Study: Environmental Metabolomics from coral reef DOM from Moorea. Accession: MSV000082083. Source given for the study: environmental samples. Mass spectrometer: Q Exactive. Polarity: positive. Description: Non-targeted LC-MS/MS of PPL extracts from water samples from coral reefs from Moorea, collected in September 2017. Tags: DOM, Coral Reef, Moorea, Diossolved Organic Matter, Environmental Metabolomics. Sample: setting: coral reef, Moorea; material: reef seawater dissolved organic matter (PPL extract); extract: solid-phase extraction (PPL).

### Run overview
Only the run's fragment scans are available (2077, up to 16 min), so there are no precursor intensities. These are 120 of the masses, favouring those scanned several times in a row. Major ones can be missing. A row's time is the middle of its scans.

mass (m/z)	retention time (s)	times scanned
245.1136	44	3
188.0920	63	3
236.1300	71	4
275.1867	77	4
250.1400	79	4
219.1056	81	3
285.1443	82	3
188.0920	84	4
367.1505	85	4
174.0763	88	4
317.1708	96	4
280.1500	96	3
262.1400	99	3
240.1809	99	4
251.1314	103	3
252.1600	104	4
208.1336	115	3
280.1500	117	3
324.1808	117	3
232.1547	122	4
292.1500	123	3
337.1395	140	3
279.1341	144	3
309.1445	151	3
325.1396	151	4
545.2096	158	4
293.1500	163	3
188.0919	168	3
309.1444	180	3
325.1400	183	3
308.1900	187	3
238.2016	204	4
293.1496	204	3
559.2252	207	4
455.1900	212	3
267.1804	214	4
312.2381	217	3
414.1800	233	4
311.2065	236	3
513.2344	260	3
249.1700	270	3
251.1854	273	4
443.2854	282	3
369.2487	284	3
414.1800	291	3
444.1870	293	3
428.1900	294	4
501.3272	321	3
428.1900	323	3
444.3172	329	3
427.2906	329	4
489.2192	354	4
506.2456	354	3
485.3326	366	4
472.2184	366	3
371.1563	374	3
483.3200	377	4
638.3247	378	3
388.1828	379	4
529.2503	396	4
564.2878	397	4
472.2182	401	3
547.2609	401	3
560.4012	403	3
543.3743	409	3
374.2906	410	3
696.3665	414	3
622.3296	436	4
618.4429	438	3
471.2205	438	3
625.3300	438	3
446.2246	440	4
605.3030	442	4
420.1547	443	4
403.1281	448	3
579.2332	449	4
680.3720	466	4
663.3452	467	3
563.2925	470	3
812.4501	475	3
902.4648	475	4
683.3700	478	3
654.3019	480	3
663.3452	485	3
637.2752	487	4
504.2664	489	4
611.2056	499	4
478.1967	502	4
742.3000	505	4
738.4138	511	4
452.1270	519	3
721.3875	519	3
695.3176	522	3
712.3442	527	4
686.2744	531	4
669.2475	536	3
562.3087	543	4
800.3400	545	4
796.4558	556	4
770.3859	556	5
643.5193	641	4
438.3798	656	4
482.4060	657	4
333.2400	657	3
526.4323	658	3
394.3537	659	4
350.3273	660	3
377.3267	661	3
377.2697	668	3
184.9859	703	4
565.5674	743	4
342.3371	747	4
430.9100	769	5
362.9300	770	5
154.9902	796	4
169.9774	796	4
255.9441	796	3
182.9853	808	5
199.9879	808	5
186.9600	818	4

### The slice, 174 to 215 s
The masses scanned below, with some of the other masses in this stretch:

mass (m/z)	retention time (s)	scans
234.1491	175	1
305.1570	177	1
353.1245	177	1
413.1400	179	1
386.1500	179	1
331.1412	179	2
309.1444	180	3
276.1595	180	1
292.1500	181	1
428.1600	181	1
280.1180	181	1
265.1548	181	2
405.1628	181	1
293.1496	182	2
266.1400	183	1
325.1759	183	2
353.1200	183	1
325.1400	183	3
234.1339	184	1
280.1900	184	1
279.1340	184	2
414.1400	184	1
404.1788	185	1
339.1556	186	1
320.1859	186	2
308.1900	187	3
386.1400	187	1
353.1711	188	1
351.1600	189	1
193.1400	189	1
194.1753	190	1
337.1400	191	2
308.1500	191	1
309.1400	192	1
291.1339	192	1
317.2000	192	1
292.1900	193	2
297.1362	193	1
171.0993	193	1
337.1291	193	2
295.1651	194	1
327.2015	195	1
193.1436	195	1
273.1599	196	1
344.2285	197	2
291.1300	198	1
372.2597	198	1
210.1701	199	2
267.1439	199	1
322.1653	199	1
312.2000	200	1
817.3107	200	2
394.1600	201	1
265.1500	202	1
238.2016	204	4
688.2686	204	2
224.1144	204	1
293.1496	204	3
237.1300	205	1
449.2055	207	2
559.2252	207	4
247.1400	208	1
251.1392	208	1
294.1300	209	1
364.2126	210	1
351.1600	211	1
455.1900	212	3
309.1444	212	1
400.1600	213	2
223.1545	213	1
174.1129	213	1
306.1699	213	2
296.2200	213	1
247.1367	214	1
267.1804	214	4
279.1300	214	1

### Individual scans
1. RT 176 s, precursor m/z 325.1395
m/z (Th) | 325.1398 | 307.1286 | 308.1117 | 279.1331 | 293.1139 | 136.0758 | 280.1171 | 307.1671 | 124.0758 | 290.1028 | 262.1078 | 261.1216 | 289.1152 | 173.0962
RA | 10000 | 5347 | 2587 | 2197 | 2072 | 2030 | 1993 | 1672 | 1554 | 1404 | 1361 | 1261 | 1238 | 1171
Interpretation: The ion is C15H21N2O6+. (p = 0.91).
Assigned peaks: 124.0758 C7H10NO+; 136.0758 C8H10NO+; 173.0962 C12H13O+; 262.1078 C14H16NO4+; 290.1028 C15H16NO5+; 293.1139 C14H17N2O5+; 307.1286 C15H19N2O5+; 325.1398 C15H21N2O6+ precursor

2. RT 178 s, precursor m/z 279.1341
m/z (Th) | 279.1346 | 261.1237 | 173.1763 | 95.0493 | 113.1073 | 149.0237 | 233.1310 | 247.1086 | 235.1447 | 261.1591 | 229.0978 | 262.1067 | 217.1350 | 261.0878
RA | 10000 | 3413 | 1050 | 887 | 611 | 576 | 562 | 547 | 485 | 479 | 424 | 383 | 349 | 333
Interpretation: The ion is C14H19N2O4+. (p = 0.91).
Assigned peaks: 95.0493 C6H7O+; 113.1073 C6H13N2+; 149.0237 C8H5O3+; 229.0978 C13H13N2O2+; 235.1447 C13H19N2O2+; 247.1086 C13H15N2O3+; 261.1237 C14H17N2O3+; 279.1346 C14H19N2O4+ precursor

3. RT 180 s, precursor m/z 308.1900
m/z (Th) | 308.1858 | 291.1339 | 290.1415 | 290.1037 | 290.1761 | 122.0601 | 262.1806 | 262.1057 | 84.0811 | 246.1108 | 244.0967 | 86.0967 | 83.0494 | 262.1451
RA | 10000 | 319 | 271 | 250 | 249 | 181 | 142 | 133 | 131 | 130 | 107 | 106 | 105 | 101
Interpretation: Low-mass fragments fit 86.0967 C5H12N+, 84.0811 C5H10N+, 83.0494 C5H7O+. Often a marker: 86.0967 (leucine or isoleucine immonium), 84.0811 (lysine or pipecolate immonium); isomers are possible.

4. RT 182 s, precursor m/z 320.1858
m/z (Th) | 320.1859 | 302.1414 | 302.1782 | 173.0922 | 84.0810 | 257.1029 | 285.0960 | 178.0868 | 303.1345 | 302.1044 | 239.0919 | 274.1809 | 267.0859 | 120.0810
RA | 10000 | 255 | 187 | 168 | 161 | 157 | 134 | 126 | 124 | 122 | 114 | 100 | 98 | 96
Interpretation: Tentative composition C18H26NO4+. A better scan would help confirm this.

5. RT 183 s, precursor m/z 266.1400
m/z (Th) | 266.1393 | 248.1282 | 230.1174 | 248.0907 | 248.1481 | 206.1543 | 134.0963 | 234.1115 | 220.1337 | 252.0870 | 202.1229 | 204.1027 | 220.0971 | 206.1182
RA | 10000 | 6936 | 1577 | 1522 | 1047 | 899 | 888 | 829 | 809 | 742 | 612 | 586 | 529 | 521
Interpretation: Likely calcium adduct ion: CaC11H25NO2Na+. (p = 0.53)

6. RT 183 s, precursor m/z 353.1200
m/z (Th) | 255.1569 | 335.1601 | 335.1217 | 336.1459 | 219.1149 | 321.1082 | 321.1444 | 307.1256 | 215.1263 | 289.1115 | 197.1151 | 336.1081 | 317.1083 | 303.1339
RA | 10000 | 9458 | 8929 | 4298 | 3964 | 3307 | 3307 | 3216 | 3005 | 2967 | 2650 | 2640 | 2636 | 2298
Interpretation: Unassigned.

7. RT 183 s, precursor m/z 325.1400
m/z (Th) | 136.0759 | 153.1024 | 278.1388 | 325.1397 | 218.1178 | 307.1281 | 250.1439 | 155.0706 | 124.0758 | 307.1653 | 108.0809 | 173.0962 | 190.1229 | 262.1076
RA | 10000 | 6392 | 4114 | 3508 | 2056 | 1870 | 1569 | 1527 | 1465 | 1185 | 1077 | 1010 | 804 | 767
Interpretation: The ion is C15H21N2O6+. (p = 0.99).
Assigned peaks: 108.0809 C7H10N+; 124.0758 C7H10NO+; 136.0759 C8H10NO+; 153.1024 C8H13N2O+; 155.0706 C8H11O3+; 173.0962 C12H13O+; 190.1229 C12H16NO+; 218.1178 C13H16NO2+; 250.1439 C14H20NO3+; 262.1076 C14H16NO4+; 325.1397 C15H21N2O6+ precursor

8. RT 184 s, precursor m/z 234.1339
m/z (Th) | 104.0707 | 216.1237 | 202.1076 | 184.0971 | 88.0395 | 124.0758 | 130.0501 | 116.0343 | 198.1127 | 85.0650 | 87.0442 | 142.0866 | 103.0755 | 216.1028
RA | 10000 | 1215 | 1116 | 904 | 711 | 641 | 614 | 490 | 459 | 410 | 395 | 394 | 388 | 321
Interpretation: Tentatively Methyl pantothenate, COC(=O)CCNC(=O)C(O)C(C)(C)CO (C10H19NO5, [M+H]+). (p = 0.64). Likely class: Carboxylic acids and derivatives.
Ranked candidates for C10H19NO5 [M+H]+: 0.64 Methyl pantothenate, COC(=O)CCNC(=O)C(O)C(C)(C)CO; 0.36 something else
Assigned peaks: 85.0650 C5H9O+; 88.0395 C3H6NO2+; 104.0707 C4H10NO2+; 116.0343 C4H6NO3+; 124.0758 C7H10NO+; 130.0501 C5H8NO3+; 184.0971 C9H14NO3+; 198.1127 C10H16NO3+; 202.1076 C9H16NO4+; 216.1237 C10H18NO4+

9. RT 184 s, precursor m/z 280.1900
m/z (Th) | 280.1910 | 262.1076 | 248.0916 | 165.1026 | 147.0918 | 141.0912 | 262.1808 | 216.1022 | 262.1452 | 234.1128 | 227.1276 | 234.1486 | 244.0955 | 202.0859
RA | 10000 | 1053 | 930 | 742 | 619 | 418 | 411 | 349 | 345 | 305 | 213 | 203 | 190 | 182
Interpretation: Tentative composition C16H26NO3+. A better scan would help confirm this.

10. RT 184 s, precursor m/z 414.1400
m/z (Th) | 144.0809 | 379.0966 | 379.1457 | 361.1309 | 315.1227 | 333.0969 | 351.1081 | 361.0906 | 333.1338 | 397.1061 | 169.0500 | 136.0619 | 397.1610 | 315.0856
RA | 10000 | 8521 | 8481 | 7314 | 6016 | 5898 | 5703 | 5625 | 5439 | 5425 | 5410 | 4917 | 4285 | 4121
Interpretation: The ion is C18H24NO10+. (p = 0.99).
Assigned peaks: 169.0500 C8H9O4+; 315.0856 C17H15O6+; 333.0969 C17H17O7+; 351.1081 C17H19O8+

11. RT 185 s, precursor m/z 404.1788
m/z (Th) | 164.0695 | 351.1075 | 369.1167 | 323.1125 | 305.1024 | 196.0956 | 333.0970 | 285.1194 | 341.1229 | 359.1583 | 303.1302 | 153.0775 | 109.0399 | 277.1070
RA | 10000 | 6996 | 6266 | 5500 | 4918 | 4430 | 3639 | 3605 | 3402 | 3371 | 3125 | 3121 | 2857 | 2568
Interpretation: Reads as metal adduct ion. (p = 0.65)

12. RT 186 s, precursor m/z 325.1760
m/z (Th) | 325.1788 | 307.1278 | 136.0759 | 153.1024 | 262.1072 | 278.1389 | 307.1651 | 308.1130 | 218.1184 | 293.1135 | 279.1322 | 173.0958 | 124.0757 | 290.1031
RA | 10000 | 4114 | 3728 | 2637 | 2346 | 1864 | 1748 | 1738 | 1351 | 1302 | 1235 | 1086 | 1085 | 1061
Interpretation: Precursor loses H2O to 307.1651. Low-mass fragments fit 153.1024 C8H13N2O+, 136.0759 C8H10NO+, 124.0757 C7H10NO+. Often a marker: 136.0759 (tyrosine immonium); isomers are possible.

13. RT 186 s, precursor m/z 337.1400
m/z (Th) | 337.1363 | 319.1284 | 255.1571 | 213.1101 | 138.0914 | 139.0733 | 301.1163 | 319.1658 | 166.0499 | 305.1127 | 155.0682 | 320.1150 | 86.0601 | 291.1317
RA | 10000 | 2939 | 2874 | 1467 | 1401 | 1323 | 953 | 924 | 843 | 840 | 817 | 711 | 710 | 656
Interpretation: Precursor loses H2O to 319.1284, CH4O to 305.1127. Low-mass fragments fit 138.0914 C8H12NO+, 86.0601 C4H8NO+.

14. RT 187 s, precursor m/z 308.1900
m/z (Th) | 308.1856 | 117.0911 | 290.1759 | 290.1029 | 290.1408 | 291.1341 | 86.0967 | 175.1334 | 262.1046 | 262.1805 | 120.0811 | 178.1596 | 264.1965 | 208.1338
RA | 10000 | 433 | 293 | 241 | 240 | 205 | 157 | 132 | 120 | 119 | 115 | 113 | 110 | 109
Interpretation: Low-mass fragments fit 120.0811 C8H10N+, 117.0911 C6H13O2+, 86.0967 C5H12N+. Often a marker: 120.0811 (phenylalanine immonium), 86.0967 (leucine or isoleucine immonium); isomers are possible.

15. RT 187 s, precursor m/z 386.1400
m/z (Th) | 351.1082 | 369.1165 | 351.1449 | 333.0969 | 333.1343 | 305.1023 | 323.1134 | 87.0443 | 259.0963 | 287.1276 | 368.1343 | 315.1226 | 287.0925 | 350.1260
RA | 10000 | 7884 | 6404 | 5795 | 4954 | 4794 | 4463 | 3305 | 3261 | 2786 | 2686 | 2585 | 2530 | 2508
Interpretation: Low-mass fragments fit 87.0443 C4H7O2+.

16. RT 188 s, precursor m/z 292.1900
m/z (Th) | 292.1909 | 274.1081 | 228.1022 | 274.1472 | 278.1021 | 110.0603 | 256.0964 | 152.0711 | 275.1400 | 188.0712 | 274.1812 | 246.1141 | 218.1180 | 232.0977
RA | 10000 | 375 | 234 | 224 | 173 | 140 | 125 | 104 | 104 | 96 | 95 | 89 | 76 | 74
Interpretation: Tentative composition C17H26NO3+.

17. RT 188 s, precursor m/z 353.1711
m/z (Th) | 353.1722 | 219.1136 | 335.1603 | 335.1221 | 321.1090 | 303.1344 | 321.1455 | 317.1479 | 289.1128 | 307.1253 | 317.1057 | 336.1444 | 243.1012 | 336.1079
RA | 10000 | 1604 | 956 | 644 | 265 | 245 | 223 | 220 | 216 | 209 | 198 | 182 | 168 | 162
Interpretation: Precursor loses NH3 to 336.1444, H2O to 335.1603, CH4O to 321.1455.

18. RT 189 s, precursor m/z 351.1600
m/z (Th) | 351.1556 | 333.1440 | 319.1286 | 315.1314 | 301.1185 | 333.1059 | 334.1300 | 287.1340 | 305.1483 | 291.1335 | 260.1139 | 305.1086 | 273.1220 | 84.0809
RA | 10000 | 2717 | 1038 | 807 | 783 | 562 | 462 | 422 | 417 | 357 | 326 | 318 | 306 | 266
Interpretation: Likely calcium adduct ion: CaC16H27N2O4+. (p = 0.59)

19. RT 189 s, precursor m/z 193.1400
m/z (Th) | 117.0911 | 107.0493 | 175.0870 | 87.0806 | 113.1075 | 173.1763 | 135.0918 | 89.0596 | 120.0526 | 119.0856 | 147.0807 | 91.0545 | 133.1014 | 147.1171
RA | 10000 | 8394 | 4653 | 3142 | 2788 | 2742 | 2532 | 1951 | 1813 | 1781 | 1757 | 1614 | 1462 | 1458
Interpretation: Unassigned.

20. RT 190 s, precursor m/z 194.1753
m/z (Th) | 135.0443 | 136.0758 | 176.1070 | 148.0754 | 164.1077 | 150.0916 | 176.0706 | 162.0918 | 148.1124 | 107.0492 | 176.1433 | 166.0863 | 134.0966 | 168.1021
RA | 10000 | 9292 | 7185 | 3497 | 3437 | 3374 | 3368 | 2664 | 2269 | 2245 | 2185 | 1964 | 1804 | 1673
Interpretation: Unassigned.

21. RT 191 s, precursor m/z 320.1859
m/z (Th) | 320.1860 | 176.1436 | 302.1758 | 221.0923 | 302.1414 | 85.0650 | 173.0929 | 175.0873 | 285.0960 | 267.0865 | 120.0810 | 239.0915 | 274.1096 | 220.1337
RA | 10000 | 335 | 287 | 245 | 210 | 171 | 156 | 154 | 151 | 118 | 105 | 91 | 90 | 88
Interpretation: The ion is C18H26NO4+.

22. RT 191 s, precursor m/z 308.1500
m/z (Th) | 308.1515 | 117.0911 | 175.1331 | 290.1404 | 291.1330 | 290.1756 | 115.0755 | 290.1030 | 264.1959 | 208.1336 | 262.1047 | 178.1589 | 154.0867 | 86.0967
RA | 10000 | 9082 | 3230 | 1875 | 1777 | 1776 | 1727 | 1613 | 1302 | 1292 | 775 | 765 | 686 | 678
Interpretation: Tentative composition C16H22NO5+. (p = 0.84).
Assigned peaks: 86.0967 C5H12N+; 115.0755 C6H11O2+; 117.0911 C6H13O2+; 154.0867 C8H12NO2+; 178.1589 C12H20N+; 208.1336 C12H18NO2+; 308.1515 C16H22NO5+ precursor

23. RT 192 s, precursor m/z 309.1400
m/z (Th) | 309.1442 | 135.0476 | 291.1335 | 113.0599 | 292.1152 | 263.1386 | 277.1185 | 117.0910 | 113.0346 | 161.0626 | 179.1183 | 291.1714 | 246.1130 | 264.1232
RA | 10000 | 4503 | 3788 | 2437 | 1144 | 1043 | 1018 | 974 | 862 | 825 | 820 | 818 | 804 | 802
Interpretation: Low-mass fragments fit 113.0346 C4H5N2O2+.

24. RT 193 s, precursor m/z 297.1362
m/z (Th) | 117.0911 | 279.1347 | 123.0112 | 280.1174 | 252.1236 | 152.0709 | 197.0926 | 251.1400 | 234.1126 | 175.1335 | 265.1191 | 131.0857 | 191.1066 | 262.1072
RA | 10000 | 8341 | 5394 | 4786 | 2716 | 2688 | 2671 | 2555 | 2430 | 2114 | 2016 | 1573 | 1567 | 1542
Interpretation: Low-mass fragments fit 152.0709 C8H10NO2+, 131.0857 C10H11+, 117.0911 C6H13O2+.

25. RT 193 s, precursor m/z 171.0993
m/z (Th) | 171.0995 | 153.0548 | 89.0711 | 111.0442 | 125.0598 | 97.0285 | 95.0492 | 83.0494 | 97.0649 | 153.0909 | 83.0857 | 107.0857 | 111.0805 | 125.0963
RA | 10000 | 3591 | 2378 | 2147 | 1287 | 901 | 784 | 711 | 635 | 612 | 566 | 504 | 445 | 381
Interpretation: The ion is C7H16NaO3+. Another ion of the same compound would help confirm this.

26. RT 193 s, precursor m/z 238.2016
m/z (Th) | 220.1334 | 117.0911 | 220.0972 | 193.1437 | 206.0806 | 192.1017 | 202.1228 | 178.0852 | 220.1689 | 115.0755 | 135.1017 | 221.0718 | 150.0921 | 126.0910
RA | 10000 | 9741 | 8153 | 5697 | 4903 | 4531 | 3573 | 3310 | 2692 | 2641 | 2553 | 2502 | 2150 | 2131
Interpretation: Tentative composition C11H28NO4+. A better scan would help confirm this.

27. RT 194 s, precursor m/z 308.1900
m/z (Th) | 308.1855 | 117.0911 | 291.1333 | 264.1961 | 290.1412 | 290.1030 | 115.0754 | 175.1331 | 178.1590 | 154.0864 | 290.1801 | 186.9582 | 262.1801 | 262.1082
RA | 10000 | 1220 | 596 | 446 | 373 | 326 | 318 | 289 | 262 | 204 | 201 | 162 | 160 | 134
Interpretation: Precursor loses H2O to 290.1801. Low-mass fragments fit 117.0911 C6H13O2+, 115.0754 C6H11O2+.

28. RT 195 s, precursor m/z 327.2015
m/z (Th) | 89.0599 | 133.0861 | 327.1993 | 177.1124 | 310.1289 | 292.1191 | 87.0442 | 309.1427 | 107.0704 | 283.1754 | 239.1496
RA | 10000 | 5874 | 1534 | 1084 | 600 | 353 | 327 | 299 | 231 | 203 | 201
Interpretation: Likely heptaethylene glycol, OCCOCCOCCOCCOCCOCCOCCO or a close isomer (C14H30O8, [M+H]+). (p = 0.70).
Ranked candidates for C14H30O8 [M+H]+: 0.14 heptaethylene glycol, OCCOCCOCCOCCOCCOCCOCCO; 0.86 something else
Assigned peaks: 89.0599 C4H9O2+; 133.0861 C6H13O3+; 177.1124 C8H17O4+; 327.1993 C14H31O8+ precursor

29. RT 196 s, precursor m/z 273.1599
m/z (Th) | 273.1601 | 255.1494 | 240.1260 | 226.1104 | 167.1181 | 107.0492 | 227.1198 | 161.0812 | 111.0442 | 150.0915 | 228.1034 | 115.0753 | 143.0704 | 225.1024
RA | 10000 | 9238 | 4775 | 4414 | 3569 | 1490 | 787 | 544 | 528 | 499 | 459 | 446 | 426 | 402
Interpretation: Tentative composition C16H21N2O2+. (p = 0.82).
Assigned peaks: 107.0492 C7H7O+; 111.0442 C6H7O2+; 115.0753 C6H11O2+; 150.0915 C9H12NO+; 167.1181 C9H15N2O+; 225.1024 C14H13N2O+; 226.1104 C14H14N2O+•; 240.1260 C15H16N2O+•; 255.1494 C16H19N2O+; 273.1601 C16H21N2O2+ precursor

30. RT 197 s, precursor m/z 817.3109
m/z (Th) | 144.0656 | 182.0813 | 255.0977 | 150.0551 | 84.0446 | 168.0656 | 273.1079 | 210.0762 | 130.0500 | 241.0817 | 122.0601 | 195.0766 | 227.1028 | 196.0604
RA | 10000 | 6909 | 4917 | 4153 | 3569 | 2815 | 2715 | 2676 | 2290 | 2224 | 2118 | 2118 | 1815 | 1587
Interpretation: Low-mass fragments fit 168.0656 C8H10NO3+, 144.0656 C6H10NO3+, 130.0500 C5H8NO3+, 122.0601 C7H8NO+, 84.0446 C4H6NO+. Often a marker: 84.0446 (glutamate or glutamine fragment); isomers are possible.

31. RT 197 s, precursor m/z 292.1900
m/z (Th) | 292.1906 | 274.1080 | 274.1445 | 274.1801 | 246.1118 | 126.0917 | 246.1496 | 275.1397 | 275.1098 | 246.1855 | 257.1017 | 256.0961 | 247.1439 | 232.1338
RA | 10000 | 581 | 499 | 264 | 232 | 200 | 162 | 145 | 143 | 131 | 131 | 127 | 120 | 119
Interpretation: Tentative composition C17H26NO3+. A better scan would help confirm this.

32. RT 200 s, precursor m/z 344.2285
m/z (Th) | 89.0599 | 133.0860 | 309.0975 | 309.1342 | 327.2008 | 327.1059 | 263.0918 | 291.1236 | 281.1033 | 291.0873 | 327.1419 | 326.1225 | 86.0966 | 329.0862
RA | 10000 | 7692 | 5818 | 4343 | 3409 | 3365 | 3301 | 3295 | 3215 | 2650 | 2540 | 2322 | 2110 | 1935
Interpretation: Elutes with scan 28, and together they fit one molecule, C14H30O8, as [M+H]+ there and [M+NH4]+ here. So this ion is probably C14H34NO8+.

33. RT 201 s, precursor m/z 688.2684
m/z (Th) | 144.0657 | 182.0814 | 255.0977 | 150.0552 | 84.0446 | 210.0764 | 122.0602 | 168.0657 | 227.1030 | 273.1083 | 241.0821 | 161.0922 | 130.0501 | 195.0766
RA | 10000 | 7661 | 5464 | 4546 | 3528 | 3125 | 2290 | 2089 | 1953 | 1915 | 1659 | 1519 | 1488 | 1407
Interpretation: Likely formula C28H41N5O15 ([M+H]+, ion C28H42N5O15+). (p = 0.90).
Assigned peaks: 84.0446 C4H6NO+; 122.0602 C7H8NO+; 130.0501 C5H8NO3+; 144.0657 C6H10NO3+; 150.0552 C8H8NO2+; 161.0922 C6H13N2O3+; 168.0657 C8H10NO3+; 182.0814 C9H12NO3+; 195.0766 C9H11N2O3+; 210.0764 C10H12NO4+; 227.1030 C10H15N2O4+; 241.0821 C10H13N2O5+; 255.0977 C11H15N2O5+; 273.1083 C11H17N2O6+

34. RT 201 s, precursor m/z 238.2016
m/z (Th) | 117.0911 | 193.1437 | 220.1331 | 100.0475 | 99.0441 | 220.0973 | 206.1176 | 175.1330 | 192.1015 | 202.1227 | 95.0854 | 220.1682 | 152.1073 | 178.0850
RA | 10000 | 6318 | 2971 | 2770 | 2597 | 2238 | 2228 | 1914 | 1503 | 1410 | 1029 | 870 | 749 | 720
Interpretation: Likely formula C11H24O4 ([M+NH4]+, ion C11H28NO4+). A better scan would help confirm this. (p = 0.81).
Assigned peaks: 95.0854 C7H11+; 99.0441 C5H7O2+; 117.0911 C6H13O2+; 175.1330 C9H19O3+; 193.1437 C9H21O4+

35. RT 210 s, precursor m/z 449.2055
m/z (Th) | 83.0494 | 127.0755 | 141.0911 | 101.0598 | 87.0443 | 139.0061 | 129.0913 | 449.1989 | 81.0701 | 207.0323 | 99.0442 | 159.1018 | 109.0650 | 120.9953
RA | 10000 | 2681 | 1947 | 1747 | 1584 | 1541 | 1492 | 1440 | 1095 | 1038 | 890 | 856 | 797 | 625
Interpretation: Tentative composition C17H37O11S+. (p = 0.68).
Ranked candidates for C17H36O11S [M+H]+: 0.10 CC(O)COCC(COCC(C)O)(COCC(C)O)COCC(O)CS(=O)(=O)O (in silico); 0.90 something else
Assigned peaks: 81.0701 C6H9+; 83.0494 C5H7O+; 87.0443 C4H7O2+; 99.0442 C5H7O2+; 101.0598 C5H9O2+; 109.0650 C7H9O+; 120.9953 C3H5O3S+; 127.0755 C7H11O2+; 129.0913 C7H13O2+; 139.0061 C3H7O4S+; 141.0911 C8H13O2+; 159.1018 C8H15O3+; 207.0323 C7H11O5S+

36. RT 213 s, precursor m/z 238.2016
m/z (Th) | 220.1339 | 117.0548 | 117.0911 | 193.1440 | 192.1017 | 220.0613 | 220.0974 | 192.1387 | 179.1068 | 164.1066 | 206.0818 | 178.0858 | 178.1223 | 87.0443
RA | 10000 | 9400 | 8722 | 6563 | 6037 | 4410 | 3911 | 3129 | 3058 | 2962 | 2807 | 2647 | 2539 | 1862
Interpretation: Tentative composition C11H28NO4+. A better scan would help confirm this.

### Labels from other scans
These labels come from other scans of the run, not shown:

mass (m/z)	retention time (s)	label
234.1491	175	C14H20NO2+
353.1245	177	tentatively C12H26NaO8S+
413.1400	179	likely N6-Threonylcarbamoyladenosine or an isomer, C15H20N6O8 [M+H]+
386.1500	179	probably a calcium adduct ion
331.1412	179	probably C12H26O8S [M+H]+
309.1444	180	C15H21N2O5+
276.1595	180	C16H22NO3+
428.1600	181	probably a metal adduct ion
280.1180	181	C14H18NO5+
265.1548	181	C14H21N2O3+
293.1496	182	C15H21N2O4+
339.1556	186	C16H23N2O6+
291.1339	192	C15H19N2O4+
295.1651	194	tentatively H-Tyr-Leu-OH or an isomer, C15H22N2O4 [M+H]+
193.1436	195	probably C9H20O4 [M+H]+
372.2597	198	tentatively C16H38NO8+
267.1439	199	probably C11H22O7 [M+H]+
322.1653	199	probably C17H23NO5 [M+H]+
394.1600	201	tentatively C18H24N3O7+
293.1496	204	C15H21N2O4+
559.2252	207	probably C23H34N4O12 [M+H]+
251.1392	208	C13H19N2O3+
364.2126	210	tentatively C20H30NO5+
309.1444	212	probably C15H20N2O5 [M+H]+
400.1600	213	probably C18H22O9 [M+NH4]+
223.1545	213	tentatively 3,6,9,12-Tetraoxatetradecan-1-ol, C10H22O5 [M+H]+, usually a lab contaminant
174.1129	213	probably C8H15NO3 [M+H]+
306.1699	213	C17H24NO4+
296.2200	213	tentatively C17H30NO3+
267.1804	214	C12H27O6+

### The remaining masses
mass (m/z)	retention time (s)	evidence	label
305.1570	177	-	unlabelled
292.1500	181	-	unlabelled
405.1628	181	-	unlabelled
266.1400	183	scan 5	probably a calcium adduct ion
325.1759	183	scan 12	unlabelled
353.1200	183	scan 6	unlabelled
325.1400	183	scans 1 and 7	C15H21N2O6+
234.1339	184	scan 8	tentatively Methyl pantothenate, C10H19NO5 [M+H]+
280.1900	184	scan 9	tentatively C16H26NO3+
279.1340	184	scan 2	C14H19N2O4+
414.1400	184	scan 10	C18H24NO10+
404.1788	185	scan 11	probably a metal adduct ion
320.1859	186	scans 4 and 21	tentatively C18H26NO4+
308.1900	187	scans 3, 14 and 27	unlabelled
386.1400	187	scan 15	unlabelled
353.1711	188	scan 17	unlabelled
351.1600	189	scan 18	probably a calcium adduct ion
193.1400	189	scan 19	unlabelled
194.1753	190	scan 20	unlabelled
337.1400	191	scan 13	unlabelled
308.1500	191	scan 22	tentatively C16H22NO5+
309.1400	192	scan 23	unlabelled
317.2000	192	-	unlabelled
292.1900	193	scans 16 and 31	tentatively C17H26NO3+
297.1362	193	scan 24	unlabelled
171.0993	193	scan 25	probably C7H16NaO3+
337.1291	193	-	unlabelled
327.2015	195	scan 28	likely heptaethylene glycol or an isomer, C14H30O8 [M+H]+, usually a lab contaminant
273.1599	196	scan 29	tentatively C16H21N2O2+
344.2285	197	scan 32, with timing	probably [M+NH4]+ of the molecule that gives 327.2015 (likely heptaethylene glycol or an isomer), usually a lab contaminant
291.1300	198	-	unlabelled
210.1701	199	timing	probably [M+NH4]+ of the molecule that gives 193.1436 (C9H20O4)
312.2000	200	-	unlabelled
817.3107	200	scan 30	unlabelled
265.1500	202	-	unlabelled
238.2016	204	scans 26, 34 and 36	probably C11H24O4 [M+NH4]+
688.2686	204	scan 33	probably C28H41N5O15 [M+H]+
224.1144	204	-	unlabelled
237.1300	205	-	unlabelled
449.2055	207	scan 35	tentatively C17H37O11S+
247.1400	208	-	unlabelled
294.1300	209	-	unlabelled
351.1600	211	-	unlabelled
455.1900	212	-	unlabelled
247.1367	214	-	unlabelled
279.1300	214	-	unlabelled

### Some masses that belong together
- At 195 s, 2 masses probably come from one molecule, likely heptaethylene glycol or an isomer (C14H30O8), usually a lab contaminant: 327.2015 [M+H]+ and 344.2285 [M+NH4]+.
- At 195 s, 2 masses probably come from one molecule, C9H20O4: 193.1436 [M+H]+ and 210.1701 [M+NH4]+.